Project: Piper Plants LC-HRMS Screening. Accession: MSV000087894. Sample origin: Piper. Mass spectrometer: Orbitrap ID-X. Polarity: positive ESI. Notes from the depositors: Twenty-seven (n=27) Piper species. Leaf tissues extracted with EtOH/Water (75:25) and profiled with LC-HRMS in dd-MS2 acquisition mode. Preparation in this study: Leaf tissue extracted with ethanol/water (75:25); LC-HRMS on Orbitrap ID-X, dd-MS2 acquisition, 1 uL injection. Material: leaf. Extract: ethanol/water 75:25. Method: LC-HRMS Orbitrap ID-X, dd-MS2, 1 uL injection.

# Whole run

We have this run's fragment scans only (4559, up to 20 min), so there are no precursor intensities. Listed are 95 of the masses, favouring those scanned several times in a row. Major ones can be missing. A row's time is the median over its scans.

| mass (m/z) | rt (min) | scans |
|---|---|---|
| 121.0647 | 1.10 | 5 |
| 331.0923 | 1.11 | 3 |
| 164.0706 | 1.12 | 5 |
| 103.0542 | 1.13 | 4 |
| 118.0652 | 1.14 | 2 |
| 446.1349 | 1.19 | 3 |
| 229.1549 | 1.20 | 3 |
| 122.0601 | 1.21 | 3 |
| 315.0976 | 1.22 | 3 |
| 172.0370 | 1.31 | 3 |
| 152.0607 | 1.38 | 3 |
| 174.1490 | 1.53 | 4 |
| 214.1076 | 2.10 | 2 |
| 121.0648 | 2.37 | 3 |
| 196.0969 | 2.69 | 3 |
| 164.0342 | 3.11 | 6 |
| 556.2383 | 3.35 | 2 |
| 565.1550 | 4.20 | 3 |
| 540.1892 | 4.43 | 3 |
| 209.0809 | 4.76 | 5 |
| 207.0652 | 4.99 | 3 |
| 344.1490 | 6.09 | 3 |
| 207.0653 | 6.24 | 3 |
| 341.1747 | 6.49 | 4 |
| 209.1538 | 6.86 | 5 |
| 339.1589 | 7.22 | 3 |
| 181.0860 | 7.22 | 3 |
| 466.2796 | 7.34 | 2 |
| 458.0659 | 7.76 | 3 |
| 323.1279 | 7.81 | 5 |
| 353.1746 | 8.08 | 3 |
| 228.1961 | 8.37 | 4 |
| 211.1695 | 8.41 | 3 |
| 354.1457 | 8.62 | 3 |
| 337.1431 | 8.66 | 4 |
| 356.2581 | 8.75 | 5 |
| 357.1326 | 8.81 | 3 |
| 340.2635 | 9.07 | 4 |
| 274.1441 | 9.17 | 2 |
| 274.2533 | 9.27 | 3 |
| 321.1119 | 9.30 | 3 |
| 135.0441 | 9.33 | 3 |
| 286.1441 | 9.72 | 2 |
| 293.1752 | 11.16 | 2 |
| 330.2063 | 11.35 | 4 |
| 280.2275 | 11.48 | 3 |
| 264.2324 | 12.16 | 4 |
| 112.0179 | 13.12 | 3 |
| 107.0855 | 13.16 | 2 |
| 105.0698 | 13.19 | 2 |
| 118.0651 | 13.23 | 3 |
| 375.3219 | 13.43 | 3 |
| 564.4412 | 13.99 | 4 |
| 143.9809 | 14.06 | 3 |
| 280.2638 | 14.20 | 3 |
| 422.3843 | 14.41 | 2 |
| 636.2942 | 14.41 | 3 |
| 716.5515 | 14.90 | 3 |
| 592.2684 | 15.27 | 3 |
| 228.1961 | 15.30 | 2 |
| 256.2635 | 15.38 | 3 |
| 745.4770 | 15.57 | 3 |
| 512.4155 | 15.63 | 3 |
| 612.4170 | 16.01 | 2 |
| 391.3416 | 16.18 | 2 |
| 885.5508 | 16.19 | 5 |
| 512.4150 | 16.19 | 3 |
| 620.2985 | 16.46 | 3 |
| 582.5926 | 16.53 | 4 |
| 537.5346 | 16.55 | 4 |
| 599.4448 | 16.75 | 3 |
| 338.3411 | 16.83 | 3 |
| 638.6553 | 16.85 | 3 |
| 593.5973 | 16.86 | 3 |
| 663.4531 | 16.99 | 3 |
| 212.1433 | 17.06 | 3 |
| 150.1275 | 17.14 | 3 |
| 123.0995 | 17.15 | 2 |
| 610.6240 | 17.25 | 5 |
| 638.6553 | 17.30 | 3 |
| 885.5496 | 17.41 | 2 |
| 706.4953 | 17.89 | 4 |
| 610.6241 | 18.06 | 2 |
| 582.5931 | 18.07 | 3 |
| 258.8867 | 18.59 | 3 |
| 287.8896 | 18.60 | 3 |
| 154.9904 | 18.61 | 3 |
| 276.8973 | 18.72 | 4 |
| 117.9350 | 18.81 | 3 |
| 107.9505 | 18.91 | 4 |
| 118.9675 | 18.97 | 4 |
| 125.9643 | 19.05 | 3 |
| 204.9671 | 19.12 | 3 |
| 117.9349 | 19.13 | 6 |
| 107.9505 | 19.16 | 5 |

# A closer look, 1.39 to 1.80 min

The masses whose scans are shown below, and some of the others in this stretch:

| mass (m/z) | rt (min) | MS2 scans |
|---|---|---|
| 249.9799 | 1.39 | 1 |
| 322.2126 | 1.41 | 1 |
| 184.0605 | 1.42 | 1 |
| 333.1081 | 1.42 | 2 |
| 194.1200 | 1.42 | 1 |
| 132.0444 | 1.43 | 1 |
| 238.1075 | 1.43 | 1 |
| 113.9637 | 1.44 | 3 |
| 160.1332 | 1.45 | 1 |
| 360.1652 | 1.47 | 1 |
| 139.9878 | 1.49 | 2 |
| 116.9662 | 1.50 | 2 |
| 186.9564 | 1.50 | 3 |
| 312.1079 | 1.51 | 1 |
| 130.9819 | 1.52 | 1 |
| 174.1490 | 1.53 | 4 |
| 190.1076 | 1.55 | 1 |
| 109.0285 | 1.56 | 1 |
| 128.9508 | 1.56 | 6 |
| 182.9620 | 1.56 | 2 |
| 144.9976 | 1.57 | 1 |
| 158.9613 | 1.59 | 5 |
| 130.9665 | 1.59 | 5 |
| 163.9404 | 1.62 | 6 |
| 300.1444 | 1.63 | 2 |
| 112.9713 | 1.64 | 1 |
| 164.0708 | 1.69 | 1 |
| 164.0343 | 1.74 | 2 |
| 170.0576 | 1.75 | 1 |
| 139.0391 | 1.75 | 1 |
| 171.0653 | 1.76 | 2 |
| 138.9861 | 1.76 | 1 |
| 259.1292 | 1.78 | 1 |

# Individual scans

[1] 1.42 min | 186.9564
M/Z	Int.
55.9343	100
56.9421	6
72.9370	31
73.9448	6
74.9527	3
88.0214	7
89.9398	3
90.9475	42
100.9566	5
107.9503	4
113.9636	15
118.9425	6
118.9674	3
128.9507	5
Likely inorganic or metal-containing ion.

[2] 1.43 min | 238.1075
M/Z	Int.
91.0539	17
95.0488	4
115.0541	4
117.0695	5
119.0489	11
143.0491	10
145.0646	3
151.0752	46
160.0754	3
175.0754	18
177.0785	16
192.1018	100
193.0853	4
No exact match. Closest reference: 3-Methyl-L-phenylalanine, Cc1cccc(CC(N)C(=O)O)c1 ([M+H]+ 180.1019), shifted by +58.0055 (+C2H2O2). Ion C12H16NO4+, neutral C12H15NO4. The formula is firmer than the structure.

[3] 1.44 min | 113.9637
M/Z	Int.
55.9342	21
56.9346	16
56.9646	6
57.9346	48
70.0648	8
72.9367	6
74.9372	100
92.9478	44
Likely inorganic or metal-containing ion.

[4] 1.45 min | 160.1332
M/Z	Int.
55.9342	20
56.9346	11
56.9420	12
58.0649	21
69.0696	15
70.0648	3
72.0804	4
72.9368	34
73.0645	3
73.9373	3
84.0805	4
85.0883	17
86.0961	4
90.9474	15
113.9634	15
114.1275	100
Assigned product ions: 114.1275 C7H16N+, 72.0804 C4H10N+, 69.0696 C5H9+, 58.0649 C3H8N+. Composition C8H18NO2+; not identified further. Class: Carboxylic acids and derivatives.

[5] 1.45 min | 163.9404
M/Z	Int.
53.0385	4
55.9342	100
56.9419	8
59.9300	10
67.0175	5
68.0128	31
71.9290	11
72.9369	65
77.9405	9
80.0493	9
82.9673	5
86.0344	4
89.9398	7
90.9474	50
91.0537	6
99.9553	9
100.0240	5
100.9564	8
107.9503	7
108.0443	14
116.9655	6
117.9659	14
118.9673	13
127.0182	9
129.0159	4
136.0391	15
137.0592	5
Reads as iron adduct ion (FeC2H4O5+).

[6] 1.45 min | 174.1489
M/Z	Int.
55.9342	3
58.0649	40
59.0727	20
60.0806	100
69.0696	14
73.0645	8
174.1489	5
C9H20NO2+; most likely C9H19NO2 as [M+H]+. No structure assigned. Class: Carboxylic acids and derivatives.
Ranked candidates for C9H19NO2 [M+H]+:
  0.18 3-methyl-2-(trimethylammonio)pentanoate, CCC(C)C(C(=O)[O-])[N+](C)(C)C
  0.11 [(1S)-1-carboxy-3-methylbutyl]-trimethylazanium, CC(C)CC(C(=O)[O-])[N+](C)(C)C
  0.71 not listed

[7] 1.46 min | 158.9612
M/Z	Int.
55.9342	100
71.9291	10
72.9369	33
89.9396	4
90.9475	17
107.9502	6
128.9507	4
Likely inorganic or metal-containing ion.

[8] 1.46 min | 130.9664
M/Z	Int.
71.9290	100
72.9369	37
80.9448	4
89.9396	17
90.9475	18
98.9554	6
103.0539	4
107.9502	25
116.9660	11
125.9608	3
Likely inorganic or metal-containing ion.

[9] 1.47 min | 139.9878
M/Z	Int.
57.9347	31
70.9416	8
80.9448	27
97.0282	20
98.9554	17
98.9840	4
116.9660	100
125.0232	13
Likely inorganic or metal-containing ion.

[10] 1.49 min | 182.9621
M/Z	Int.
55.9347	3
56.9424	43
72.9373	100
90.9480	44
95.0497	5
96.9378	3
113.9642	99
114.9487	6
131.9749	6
Likely inorganic or metal-containing ion.

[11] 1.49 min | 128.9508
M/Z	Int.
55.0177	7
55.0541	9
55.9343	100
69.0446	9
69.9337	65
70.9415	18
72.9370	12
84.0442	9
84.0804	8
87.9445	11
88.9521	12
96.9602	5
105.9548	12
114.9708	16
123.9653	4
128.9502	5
Likely inorganic or metal-containing ion.

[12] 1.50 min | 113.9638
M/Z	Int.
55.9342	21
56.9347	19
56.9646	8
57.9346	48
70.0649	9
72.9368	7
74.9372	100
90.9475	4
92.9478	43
Likely inorganic or metal-containing ion.

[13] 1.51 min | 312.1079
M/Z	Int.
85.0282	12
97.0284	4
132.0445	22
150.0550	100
C14H18NO7+; most likely C14H17NO7 as [M+H]+. No structure assigned.

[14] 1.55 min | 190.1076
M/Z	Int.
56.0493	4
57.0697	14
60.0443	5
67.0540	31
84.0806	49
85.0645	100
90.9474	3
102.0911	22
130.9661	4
Composition C8H16NO4+; not identified further.

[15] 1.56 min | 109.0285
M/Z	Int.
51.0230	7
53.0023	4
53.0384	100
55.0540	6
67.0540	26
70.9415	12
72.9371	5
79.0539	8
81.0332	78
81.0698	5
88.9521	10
Composition C6H5O2+; not identified further.
Ranked candidates:
  0.21 5-Hydroxymethyl-2-furancarboxaldehyde, O=Cc1ccc(CO)o1 as [M+H-H2O]+
  0.04 1,4-benzoquinone, O=C1C=CC(=O)C=C1 as [M+H]+
  0.75 not listed

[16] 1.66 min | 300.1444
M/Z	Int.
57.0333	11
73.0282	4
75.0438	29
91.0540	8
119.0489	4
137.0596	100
Composition C14H22NO6+; not identified further.

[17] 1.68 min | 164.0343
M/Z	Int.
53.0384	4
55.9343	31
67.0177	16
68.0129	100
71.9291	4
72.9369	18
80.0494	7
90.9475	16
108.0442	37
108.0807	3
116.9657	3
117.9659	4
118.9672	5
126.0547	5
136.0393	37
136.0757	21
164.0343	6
Composition C8H6NO3+; not identified further.

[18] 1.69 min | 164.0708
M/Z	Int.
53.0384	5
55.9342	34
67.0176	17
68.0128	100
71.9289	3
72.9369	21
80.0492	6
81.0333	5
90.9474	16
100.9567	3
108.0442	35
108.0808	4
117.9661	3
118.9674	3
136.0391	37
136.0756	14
Composition C9H10NO2+; not identified further.

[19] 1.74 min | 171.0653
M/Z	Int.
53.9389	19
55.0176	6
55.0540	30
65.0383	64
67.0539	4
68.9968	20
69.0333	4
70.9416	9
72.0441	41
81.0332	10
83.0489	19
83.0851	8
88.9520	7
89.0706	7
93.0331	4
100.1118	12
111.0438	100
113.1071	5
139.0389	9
C8H11O4+; most likely C8H10O4 as [M+H]+. No structure assigned.

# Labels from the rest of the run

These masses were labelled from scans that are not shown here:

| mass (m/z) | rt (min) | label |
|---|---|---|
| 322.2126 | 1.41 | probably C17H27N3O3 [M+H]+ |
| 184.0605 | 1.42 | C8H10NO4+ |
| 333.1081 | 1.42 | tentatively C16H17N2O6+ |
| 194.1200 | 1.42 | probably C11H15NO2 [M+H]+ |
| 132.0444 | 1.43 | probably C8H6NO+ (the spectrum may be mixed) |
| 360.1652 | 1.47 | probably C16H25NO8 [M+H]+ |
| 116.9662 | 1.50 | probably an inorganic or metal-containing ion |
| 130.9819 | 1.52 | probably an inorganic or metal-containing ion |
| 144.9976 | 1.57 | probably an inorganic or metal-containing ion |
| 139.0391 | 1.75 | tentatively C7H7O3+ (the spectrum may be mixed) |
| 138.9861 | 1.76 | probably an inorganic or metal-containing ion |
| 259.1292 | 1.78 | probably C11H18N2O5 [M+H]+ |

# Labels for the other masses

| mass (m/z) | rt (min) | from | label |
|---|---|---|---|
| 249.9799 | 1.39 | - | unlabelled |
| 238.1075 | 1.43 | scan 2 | probably C12H15NO4 [M+H]+ |
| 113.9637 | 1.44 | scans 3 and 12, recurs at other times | probably an inorganic or metal-containing ion (perhaps background, or a peak's tail) |
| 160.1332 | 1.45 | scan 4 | C8H18NO2+ |
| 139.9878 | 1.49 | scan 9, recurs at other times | probably an inorganic or metal-containing ion (perhaps background, or a peak's tail) |
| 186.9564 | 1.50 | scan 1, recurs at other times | probably an inorganic or metal-containing ion (perhaps background, or a peak's tail) |
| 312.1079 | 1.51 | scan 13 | probably C14H17NO7 [M+H]+ |
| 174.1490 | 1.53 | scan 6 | probably C9H19NO2 [M+H]+ |
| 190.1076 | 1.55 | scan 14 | C8H16NO4+ |
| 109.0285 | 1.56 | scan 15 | C6H5O2+ |
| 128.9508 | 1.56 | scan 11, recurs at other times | probably an inorganic or metal-containing ion (perhaps background, or a peak's tail) |
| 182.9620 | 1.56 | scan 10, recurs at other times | probably an inorganic or metal-containing ion (perhaps background, or a peak's tail) |
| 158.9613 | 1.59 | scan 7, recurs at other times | probably an inorganic or metal-containing ion (perhaps background, or a peak's tail) |
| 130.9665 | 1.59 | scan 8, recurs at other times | probably an inorganic or metal-containing ion (perhaps background, or a peak's tail) |
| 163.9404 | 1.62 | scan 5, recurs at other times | probably an iron adduct ion (perhaps background, or a peak's tail) |
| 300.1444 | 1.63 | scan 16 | C14H22NO6+ |
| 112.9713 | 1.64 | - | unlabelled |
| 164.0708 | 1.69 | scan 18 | C9H10NO2+ |
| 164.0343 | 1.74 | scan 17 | C8H6NO3+ |
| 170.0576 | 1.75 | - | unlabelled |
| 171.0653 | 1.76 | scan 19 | probably C8H10O4 [M+H]+ |